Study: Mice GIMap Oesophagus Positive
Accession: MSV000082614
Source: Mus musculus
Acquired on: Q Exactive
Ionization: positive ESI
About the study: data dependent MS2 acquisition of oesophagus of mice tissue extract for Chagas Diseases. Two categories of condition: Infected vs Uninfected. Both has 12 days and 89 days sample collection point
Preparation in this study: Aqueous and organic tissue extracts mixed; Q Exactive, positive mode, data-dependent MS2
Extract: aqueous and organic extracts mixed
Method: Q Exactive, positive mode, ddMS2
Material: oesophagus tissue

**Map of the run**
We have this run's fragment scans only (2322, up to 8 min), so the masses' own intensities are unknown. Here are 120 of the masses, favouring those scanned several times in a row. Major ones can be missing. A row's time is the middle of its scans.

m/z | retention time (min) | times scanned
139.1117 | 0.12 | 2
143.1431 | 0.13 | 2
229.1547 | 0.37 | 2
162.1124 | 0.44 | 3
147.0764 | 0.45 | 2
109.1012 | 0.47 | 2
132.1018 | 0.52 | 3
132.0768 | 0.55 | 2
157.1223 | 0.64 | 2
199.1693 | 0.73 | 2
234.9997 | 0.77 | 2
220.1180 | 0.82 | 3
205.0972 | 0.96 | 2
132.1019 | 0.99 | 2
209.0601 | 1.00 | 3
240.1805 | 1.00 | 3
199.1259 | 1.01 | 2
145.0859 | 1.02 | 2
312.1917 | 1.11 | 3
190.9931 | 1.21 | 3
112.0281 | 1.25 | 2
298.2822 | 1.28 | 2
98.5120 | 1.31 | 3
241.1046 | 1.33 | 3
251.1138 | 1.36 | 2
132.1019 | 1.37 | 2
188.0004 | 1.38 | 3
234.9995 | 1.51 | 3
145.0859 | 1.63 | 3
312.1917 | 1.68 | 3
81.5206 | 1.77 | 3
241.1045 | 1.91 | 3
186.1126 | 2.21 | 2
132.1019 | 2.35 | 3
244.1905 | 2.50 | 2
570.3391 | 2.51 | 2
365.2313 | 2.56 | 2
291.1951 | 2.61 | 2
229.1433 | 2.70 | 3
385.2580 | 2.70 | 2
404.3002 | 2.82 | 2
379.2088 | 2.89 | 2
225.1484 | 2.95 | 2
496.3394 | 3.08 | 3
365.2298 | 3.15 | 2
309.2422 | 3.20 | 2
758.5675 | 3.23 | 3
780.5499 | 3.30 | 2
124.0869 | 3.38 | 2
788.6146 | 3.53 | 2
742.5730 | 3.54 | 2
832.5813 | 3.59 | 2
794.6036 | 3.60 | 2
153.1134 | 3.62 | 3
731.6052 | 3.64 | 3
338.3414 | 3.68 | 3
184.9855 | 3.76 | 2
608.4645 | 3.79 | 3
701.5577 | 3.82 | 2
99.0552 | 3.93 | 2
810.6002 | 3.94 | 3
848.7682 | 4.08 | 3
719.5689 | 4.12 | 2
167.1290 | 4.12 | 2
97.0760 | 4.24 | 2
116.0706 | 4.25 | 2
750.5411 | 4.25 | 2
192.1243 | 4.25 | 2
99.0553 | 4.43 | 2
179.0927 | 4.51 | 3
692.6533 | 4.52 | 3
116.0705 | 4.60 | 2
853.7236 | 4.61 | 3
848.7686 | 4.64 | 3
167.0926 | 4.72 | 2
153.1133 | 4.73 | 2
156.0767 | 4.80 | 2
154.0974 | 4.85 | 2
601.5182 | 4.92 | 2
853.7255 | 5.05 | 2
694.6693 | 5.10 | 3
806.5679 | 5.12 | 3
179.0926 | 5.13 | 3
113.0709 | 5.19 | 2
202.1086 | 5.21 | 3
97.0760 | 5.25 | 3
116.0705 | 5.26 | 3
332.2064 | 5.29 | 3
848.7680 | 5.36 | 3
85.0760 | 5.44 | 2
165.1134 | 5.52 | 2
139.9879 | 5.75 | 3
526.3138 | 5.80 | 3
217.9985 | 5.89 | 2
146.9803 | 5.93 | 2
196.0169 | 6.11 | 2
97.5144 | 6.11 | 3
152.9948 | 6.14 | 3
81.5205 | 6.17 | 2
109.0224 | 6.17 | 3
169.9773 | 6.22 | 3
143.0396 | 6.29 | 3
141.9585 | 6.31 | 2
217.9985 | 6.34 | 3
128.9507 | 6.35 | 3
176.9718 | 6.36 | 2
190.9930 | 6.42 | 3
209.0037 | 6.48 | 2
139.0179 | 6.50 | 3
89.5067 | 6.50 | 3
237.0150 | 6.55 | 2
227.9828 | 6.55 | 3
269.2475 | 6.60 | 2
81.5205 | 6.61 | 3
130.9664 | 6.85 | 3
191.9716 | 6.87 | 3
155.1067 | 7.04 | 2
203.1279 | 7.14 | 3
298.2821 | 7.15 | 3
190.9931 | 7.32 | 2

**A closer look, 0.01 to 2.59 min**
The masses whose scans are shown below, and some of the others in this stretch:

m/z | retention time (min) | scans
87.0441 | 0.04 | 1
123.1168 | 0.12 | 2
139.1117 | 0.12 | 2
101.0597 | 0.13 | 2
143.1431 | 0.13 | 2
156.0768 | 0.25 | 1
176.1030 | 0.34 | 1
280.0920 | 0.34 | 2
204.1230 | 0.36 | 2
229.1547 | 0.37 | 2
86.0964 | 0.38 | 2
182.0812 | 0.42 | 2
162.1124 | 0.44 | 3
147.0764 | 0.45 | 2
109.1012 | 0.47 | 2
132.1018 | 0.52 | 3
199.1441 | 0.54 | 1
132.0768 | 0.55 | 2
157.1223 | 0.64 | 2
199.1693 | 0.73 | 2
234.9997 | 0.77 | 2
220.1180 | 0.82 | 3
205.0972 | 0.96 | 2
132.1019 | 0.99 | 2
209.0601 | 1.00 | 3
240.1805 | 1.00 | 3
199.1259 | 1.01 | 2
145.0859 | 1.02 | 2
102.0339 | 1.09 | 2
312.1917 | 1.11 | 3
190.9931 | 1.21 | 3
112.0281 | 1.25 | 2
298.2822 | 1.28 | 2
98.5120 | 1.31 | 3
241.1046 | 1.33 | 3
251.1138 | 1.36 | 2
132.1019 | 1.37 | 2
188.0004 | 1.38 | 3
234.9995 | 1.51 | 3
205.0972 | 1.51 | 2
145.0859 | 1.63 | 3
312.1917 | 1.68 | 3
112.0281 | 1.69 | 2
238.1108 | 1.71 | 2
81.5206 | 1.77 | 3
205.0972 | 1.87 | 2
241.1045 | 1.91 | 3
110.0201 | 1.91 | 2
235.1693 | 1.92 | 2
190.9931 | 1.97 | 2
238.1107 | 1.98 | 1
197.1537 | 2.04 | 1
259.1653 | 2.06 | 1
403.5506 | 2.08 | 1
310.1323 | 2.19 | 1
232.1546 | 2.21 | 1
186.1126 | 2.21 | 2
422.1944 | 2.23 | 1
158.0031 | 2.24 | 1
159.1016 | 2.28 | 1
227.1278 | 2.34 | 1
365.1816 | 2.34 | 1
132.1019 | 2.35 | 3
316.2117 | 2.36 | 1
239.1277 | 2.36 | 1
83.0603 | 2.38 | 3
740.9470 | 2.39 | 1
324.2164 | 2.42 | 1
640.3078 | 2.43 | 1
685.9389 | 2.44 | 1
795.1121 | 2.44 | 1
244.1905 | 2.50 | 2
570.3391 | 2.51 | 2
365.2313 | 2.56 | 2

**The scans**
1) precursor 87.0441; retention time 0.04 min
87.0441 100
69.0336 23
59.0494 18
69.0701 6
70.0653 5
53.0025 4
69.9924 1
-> Level 4: C4H6O2 | [M+H]+.
Peak formulas, by exact mass: 87.0441: C4H7O2+ precursor | 69.0336: C4H5O+ | 59.0494: C3H7O+ | 53.0025: C3HO+

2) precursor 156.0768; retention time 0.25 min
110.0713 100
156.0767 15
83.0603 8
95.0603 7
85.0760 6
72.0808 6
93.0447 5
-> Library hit: histidine; C6H9N3O2; [M+H]+; C(=O)(O)C(N)Cc1cnc[nH]1. Belongs to Organic acids and derivatives > Carboxylic acids and derivatives.
Peak formulas, by exact mass: 156.0767: C6H10N3O2+ precursor | 110.0713: C5H8N3+ histidine immonium | 95.0603: C5H7N2+ | 93.0447: C5H5N2+ | 83.0603: C4H7N2+

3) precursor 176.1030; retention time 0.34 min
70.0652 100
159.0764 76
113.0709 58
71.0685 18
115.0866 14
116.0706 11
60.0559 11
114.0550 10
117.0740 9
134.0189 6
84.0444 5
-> Level 2: Citrulline | C6H13N3O3 | [M+H]+ | NC(=O)NCCCC(N)C(=O)O. Belongs to Organic acids and derivatives > Carboxylic acids and derivatives.
Peak formulas, by exact mass: 159.0764: C6H11N2O3+ | 116.0706: C5H10NO2+ | 115.0866: C5H11N2O+ | 114.0550: C5H8NO2+ | 113.0709: C5H9N2O+ | 70.0652: C4H8N+

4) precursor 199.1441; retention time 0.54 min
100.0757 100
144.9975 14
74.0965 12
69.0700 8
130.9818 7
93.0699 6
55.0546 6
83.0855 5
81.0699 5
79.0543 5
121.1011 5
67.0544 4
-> Composition C10H19N2O2+; not identified further.
Peak formulas, by exact mass: 121.1011: C9H13+ | 100.0757: C5H10NO+ | 93.0699: C7H9+ | 83.0855: C6H11+ | 81.0699: C6H9+ | 79.0543: C6H7+ | 74.0965: C4H12N+ | 69.0700: C5H9+ | 67.0544: C5H7+ | 55.0546: C4H7+

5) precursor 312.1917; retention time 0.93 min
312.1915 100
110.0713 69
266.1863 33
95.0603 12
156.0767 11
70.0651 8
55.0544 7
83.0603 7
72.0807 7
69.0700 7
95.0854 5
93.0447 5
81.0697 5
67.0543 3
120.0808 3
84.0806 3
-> Likely formula C15H25N3O4 ([M+H]+, ion C15H26N3O4+). Likely class: Carboxylic acids and derivatives.
Structure candidates for C15H25N3O4 [M+H]+, most likely first: CCCCCC1OC(O)CC1n1cnc(CC(N)C(=O)O)c1 29% | O=C(CCCCCCCCO)NC(Cc1cnc[nH]1)C(=O)O (in silico) 4% | not listed 67%
Peak formulas, by exact mass: 312.1915: C15H26N3O4+ precursor | 266.1863: C14H24N3O2+ | 156.0767: C6H10N3O2+ | 120.0808: C8H10N+ | 110.0713: C5H8N3+ | 95.0854: C7H11+ | 95.0603: C5H7N2+ | 93.0447: C5H5N2+ | 84.0806: C5H10N+ | 83.0603: C4H7N2+ | 81.0697: C6H9+ | 72.0807: C4H10N+ | 70.0651: C4H8N+ | 69.0700: C5H9+ | 67.0543: C5H7+ | 55.0544: C4H7+

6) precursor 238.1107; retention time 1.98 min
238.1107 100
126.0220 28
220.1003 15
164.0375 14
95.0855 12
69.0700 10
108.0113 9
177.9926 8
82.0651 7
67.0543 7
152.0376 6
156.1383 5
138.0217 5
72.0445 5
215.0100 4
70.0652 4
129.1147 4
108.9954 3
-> Likely formula C9H19NO4S ([M+H]+, ion C9H20NO4S+). Likely class: Organic sulfonic acids and derivatives.
Peak formulas, by exact mass: 238.1107: C9H20NO4S+ precursor | 220.1003: C9H18NO3S+ | 164.0375: C5H10NO3S+ | 156.1383: C9H18NO+ | 152.0376: C4H10NO3S+ | 138.0217: C3H8NO3S+ | 126.0220: C2H8NO3S+ | 108.9954: C2H5O3S+ | 108.0113: C2H6NO2S+ | 95.0855: C7H11+ | 82.0651: C5H8N+ | 72.0445: C3H6NO+ | 70.0652: C4H8N+ | 69.0700: C5H9+ | 67.0543: C5H7+

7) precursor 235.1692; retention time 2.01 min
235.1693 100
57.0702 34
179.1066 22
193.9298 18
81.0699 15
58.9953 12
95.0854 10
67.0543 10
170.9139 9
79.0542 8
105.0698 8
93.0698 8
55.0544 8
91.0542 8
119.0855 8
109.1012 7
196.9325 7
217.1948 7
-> Composition C15H23O2+; not identified further.
Peak formulas, by exact mass: 235.1693: C15H23O2+ precursor | 179.1066: C11H15O2+ | 119.0855: C9H11+ | 109.1012: C8H13+ | 105.0698: C8H9+ | 95.0854: C7H11+ | 93.0698: C7H9+ | 91.0542: C7H7+ | 81.0699: C6H9+ | 79.0542: C6H7+ | 67.0543: C5H7+ | 57.0702: C4H9+ | 55.0544: C4H7+

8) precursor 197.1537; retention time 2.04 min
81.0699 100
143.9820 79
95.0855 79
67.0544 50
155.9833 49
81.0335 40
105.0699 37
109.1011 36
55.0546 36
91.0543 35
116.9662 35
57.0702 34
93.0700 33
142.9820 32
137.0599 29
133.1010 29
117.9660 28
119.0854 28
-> Composition C12H21O2+; not identified further.
Peak formulas, by exact mass: 133.1010: C10H13+ | 119.0854: C9H11+ | 109.1011: C8H13+ | 105.0699: C8H9+ | 95.0855: C7H11+ | 93.0700: C7H9+ | 91.0543: C7H7+ | 81.0699: C6H9+ | 81.0335: C5H5O+ | 67.0544: C5H7+ | 57.0702: C4H9+ | 55.0546: C4H7+

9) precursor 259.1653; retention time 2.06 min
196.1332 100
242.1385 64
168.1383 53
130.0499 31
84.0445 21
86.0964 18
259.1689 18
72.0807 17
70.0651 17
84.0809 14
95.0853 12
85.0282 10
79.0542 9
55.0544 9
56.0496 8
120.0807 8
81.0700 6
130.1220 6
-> Best ion formula, uncertain: C12H23N2O4+.
Peak formulas, by exact mass: 242.1385: C12H20NO4+ | 196.1332: C11H18NO2+ | 168.1383: C10H18NO+ | 130.1220: C7H16NO+ | 130.0499: C5H8NO3+ | 120.0807: C8H10N+ | 95.0853: C7H11+ | 86.0964: C5H12N+ | 85.0282: C4H5O2+ | 84.0809: C5H10N+ | 84.0445: C4H6NO+ | 81.0700: C6H9+ | 79.0542: C6H7+ | 72.0807: C4H10N+ | 70.0651: C4H8N+ | 56.0496: C3H6N+ | 55.0544: C4H7+

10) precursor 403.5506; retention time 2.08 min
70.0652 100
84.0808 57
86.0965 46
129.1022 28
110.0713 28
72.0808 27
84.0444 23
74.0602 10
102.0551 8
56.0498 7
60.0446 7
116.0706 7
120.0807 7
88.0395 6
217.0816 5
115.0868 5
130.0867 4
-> Small ions: 129.1022 C6H13N2O+, 120.0807 C8H10N+, 116.0706 C5H10NO2+, 110.0713 C5H8N3+, 102.0551 C4H8NO2+, 88.0395 C3H6NO2+, 86.0965 C5H12N+, 84.0808 C5H10N+, 84.0444 C4H6NO+, 74.0602 C3H8NO+, 72.0808 C4H10N+, 70.0652 C4H8N+, 60.0446 C2H6NO+, 56.0498 C3H6N+. Often a marker: 110.0713 (histidine immonium), 86.0965 (leucine or isoleucine immonium), 84.0808 (lysine or pipecolate immonium); isomers are possible. Formula: undetermined. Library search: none.

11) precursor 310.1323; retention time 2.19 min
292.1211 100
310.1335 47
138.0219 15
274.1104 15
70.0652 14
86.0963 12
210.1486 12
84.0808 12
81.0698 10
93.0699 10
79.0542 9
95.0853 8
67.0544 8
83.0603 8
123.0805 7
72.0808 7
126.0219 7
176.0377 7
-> Composition C12H24NO6S+; not identified further.
Peak formulas, by exact mass: 310.1335: C12H24NO6S+ precursor | 292.1211: C12H22NO5S+ | 274.1104: C12H20NO4S+ | 210.1486: C12H20NO2+ | 176.0377: C6H10NO3S+ | 138.0219: C3H8NO3S+ | 126.0219: C2H8NO3S+ | 123.0805: C8H11O+ | 95.0853: C7H11+ | 93.0699: C7H9+ | 86.0963: C5H12N+ | 84.0808: C5H10N+ | 81.0698: C6H9+ | 79.0542: C6H7+ | 72.0808: C4H10N+ | 70.0652: C4H8N+ | 67.0544: C5H7+

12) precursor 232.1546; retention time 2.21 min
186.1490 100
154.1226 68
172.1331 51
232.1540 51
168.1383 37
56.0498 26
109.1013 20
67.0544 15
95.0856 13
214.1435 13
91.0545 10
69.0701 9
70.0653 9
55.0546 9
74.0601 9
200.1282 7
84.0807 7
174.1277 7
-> Composition C11H22NO4+; not identified further. Likely class: Carboxylic acids and derivatives.
Peak formulas, by exact mass: 232.1540: C11H22NO4+ precursor | 214.1435: C11H20NO3+ | 200.1282: C10H18NO3+ | 186.1490: C10H20NO2+ | 172.1331: C9H18NO2+ | 168.1383: C10H18NO+ | 154.1226: C9H16NO+ | 109.1013: C8H13+ | 95.0856: C7H11+ | 91.0545: C7H7+ | 84.0807: C5H10N+ | 74.0601: C3H8NO+ | 70.0653: C4H8N+ | 69.0701: C5H9+ | 67.0544: C5H7+ | 56.0498: C3H6N+ | 55.0546: C4H7+

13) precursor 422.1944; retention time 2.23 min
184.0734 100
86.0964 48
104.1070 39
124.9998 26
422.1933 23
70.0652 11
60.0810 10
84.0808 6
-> Small ions: 104.1070 C5H14NO+, 86.0964 C5H12N+, 84.0808 C5H10N+, 70.0652 C4H8N+, 60.0810 C3H10N+. Often a marker: 104.1070 (choline); isomers are possible. Formula: undetermined. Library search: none.

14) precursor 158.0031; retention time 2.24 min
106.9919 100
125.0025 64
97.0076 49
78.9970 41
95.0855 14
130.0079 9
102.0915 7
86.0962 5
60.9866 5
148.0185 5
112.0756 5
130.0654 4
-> Formula: undetermined. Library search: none.

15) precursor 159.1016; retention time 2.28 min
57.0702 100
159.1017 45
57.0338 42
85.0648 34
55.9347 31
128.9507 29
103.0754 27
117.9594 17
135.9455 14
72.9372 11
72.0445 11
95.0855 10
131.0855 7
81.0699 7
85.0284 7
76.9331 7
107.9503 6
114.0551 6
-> Composition C8H15O3+; not identified further.
Structure candidates, most likely first: 3-oxopropyl 3-methylbutanoate, CC(C)CC(=O)OCCC=O as [M+H]+ 18% | 3-(3-methylbutyryl)-glycerol, CC(C)CC(=O)OCC(O)CO as [M+H-H2O]+ 7% | pentanoic acid 2,3-dihydroxy-propyl ester, CCCCC(=O)OCC(O)CO as [M+H-H2O]+ 5% | not listed 70%
Peak formulas, by exact mass: 159.1017: C8H15O3+ precursor | 103.0754: C5H11O2+ | 95.0855: C7H11+ | 85.0648: C5H9O+ | 85.0284: C4H5O2+ | 81.0699: C6H9+ | 57.0702: C4H9+ | 57.0338: C3H5O+

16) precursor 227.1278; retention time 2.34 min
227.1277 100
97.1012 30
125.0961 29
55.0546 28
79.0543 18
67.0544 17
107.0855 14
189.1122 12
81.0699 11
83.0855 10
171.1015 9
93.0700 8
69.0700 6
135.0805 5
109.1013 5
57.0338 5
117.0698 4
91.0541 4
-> Composition C12H19O4+; not identified further.
Peak formulas, by exact mass: 227.1277: C12H19O4+ precursor | 189.1122: C9H17O4+ | 171.1015: C9H15O3+ | 135.0805: C9H11O+ | 125.0961: C8H13O+ | 117.0698: C9H9+ | 109.1013: C8H13+ | 107.0855: C8H11+ | 97.1012: C7H13+ | 93.0700: C7H9+ | 91.0541: C7H7+ | 83.0855: C6H11+ | 81.0699: C6H9+ | 79.0543: C6H7+ | 69.0700: C5H9+ | 67.0544: C5H7+ | 57.0338: C3H5O+ | 55.0546: C4H7+

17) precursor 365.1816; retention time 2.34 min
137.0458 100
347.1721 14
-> Likely formula C17H24N4O5 ([M+H]+, ion C17H25N4O5+). Likely class: Purine nucleosides.
Peak formulas, by exact mass: 347.1721: C17H23N4O4+ | 137.0458: C5H5N4O+

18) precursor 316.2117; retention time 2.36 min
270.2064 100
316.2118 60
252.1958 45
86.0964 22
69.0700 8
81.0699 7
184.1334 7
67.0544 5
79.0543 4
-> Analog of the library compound (CC(C)CC(NCCCCCC(=O)O)C(=O)O); mass difference +70.0419, +C4H6O. (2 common, 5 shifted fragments) Ion C16H30NO5+, neutral C16H29NO5. The link is tentative.
Peak formulas, by exact mass: 316.2118: C16H30NO5+ precursor | 270.2064: C15H28NO3+ | 252.1958: C15H26NO2+ | 184.1334: C10H18NO2+ | 86.0964: C5H12N+ | 69.0700: C5H9+

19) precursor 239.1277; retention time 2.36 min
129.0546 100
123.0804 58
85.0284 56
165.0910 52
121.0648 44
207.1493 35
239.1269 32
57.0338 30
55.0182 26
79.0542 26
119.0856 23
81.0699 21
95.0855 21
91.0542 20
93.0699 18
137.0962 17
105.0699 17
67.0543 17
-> Composition C13H19O4+; not identified further.
Peak formulas, by exact mass: 239.1269: C13H19O4+ precursor | 165.0910: C10H13O2+ | 137.0962: C9H13O+ | 129.0546: C6H9O3+ | 123.0804: C8H11O+ | 121.0648: C8H9O+ | 119.0856: C9H11+ | 105.0699: C8H9+ | 95.0855: C7H11+ | 93.0699: C7H9+ | 91.0542: C7H7+ | 85.0284: C4H5O2+ | 81.0699: C6H9+ | 79.0542: C6H7+ | 67.0543: C5H7+ | 57.0338: C3H5O+ | 55.0182: C3H3O+

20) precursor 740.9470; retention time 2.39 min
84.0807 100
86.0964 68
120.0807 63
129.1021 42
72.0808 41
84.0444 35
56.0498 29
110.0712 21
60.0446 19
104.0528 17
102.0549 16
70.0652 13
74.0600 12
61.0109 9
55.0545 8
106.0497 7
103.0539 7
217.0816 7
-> Small ions: 129.1021 C6H13N2O+, 120.0807 C8H10N+, 110.0712 C5H8N3+, 106.0497 C3H8NO3+, 103.0539 C8H7+, 102.0549 C4H8NO2+, 86.0964 C5H12N+, 84.0807 C5H10N+, 84.0444 C4H6NO+, 74.0600 C3H8NO+, 72.0808 C4H10N+, 70.0652 C4H8N+, 60.0446 C2H6NO+, 56.0498 C3H6N+, 55.0545 C4H7+. Often a marker: 120.0807 (phenylalanine immonium), 110.0712 (histidine immonium), 86.0964 (leucine or isoleucine immonium); isomers are possible. Formula: undetermined. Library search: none.

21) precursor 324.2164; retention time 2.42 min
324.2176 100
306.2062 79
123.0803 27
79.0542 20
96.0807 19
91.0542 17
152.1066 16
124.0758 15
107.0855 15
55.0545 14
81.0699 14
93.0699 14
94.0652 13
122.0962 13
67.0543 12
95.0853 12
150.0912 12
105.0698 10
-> Composition C18H30NO4+; not identified further.
Peak formulas, by exact mass: 324.2176: C18H30NO4+ precursor | 306.2062: C18H28NO3+ | 152.1066: C9H14NO+ | 150.0912: C9H12NO+ | 124.0758: C7H10NO+ | 123.0803: C8H11O+ | 122.0962: C8H12N+ | 107.0855: C8H11+ | 105.0698: C8H9+ | 96.0807: C6H10N+ | 95.0853: C7H11+ | 94.0652: C6H8N+ | 93.0699: C7H9+ | 91.0542: C7H7+ | 81.0699: C6H9+ | 79.0542: C6H7+ | 67.0543: C5H7+ | 55.0545: C4H7+

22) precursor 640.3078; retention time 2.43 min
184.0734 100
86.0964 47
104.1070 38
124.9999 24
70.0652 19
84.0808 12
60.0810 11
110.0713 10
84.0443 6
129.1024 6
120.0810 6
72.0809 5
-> Small ions: 129.1024 C6H13N2O+, 120.0810 C8H10N+, 110.0713 C5H8N3+, 104.1070 C5H14NO+, 86.0964 C5H12N+, 84.0808 C5H10N+, 84.0443 C4H6NO+, 72.0809 C4H10N+, 70.0652 C4H8N+, 60.0810 C3H10N+. Often a marker: 104.1070 (choline), 70.0652 (proline immonium); isomers are possible. Formula: undetermined. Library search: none.

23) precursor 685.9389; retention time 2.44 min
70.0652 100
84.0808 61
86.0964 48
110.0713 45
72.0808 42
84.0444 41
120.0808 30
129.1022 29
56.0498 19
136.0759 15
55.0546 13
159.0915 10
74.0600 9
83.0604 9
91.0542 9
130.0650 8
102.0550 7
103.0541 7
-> Small ions: 159.0915 C10H11N2+, 136.0759 C8H10NO+, 130.0650 C9H8N+, 129.1022 C6H13N2O+, 120.0808 C8H10N+, 110.0713 C5H8N3+, 103.0541 C8H7+, 102.0550 C4H8NO2+, 91.0542 C7H7+, 86.0964 C5H12N+, 84.0808 C5H10N+, 84.0444 C4H6NO+, 83.0604 C4H7N2+, 74.0600 C3H8NO+, 72.0808 C4H10N+, 70.0652 C4H8N+, 56.0498 C3H6N+, 55.0546 C4H7+. Often a marker: 136.0759 (tyrosine immonium), 120.0808 (phenylalanine immonium), 110.0713 (histidine immonium); isomers are possible. Formula: undetermined. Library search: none.

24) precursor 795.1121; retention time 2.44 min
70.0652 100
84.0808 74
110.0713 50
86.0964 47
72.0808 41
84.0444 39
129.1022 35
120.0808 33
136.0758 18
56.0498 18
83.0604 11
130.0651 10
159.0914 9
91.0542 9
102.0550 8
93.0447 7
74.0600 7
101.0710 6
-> Small ions: 159.0914 C10H11N2+, 136.0758 C8H10NO+, 130.0651 C9H8N+, 129.1022 C6H13N2O+, 120.0808 C8H10N+, 110.0713 C5H8N3+, 102.0550 C4H8NO2+, 101.0710 C4H9N2O+, 93.0447 C5H5N2+, 91.0542 C7H7+, 86.0964 C5H12N+, 84.0808 C5H10N+, 84.0444 C4H6NO+, 83.0604 C4H7N2+, 74.0600 C3H8NO+, 72.0808 C4H10N+, 70.0652 C4H8N+, 56.0498 C3H6N+. Often a marker: 136.0758 (tyrosine immonium), 120.0808 (phenylalanine immonium), 110.0713 (histidine immonium); isomers are possible. Formula: undetermined. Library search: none.

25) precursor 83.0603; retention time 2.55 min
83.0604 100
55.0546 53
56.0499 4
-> Likely formula C4H6N2 ([M+H]+, ion C4H7N2+).

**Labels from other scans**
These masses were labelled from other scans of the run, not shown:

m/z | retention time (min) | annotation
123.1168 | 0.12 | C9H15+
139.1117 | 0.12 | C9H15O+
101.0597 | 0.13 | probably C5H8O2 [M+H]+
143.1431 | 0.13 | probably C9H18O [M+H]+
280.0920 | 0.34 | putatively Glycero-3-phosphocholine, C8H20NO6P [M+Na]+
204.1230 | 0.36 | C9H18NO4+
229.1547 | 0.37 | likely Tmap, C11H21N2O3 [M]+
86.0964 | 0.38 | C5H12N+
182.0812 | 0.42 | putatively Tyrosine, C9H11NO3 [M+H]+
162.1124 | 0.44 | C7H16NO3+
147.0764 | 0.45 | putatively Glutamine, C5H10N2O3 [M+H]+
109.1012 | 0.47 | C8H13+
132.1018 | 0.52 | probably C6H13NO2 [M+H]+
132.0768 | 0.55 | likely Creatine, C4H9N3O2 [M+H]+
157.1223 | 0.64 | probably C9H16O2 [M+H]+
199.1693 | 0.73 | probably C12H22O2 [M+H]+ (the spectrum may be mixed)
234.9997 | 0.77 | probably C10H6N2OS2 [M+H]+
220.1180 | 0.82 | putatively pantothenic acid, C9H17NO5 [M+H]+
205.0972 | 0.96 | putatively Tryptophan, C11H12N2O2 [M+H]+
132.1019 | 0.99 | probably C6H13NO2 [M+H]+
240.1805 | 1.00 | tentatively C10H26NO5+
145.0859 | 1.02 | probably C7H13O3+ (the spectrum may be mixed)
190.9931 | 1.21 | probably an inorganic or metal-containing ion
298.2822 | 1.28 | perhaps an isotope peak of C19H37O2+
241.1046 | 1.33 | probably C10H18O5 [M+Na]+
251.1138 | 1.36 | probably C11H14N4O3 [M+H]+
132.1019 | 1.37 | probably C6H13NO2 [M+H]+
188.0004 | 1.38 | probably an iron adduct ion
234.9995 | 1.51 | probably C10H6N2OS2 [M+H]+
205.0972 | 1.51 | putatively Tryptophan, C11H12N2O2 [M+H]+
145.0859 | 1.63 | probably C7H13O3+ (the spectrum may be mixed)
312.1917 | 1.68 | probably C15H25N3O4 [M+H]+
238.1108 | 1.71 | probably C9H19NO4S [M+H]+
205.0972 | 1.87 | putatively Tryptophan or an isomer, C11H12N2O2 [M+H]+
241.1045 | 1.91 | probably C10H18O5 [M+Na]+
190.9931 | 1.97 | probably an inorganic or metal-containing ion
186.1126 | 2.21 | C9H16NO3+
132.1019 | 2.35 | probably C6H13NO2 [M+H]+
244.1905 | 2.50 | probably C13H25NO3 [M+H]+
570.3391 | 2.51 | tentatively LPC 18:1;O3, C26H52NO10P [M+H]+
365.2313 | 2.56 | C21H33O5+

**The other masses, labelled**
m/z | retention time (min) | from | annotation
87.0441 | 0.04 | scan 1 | probably C4H6O2 [M+H]+
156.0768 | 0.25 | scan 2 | putatively histidine, C6H9N3O2 [M+H]+
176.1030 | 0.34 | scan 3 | putatively Citrulline, C6H13N3O3 [M+H]+
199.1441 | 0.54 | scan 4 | C10H19N2O2+
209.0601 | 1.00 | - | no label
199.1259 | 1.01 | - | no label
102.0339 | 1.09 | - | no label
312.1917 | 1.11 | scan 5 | probably C15H25N3O4 [M+H]+
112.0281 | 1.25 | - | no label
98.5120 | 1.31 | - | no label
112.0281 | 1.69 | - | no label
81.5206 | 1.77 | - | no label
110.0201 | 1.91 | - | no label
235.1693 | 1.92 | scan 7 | C15H23O2+
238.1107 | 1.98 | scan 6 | probably C9H19NO4S [M+H]+
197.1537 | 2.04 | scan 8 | C12H21O2+
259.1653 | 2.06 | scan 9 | tentatively C12H23N2O4+
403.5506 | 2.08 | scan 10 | no label
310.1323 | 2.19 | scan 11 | C12H24NO6S+
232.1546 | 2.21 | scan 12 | C11H22NO4+
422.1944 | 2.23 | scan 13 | no label
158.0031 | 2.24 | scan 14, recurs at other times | no label (perhaps background, or a peak's tail)
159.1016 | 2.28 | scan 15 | C8H15O3+
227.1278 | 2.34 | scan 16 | C12H19O4+
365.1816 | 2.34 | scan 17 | probably C17H24N4O5 [M+H]+
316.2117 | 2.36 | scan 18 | C16H30NO5+
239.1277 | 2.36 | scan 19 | C13H19O4+
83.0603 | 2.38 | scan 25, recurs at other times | probably C4H6N2 [M+H]+ (perhaps background, or a peak's tail)
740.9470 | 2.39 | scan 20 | no label
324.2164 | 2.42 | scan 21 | C18H30NO4+
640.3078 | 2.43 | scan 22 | no label
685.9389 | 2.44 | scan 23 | no label
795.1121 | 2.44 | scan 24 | no label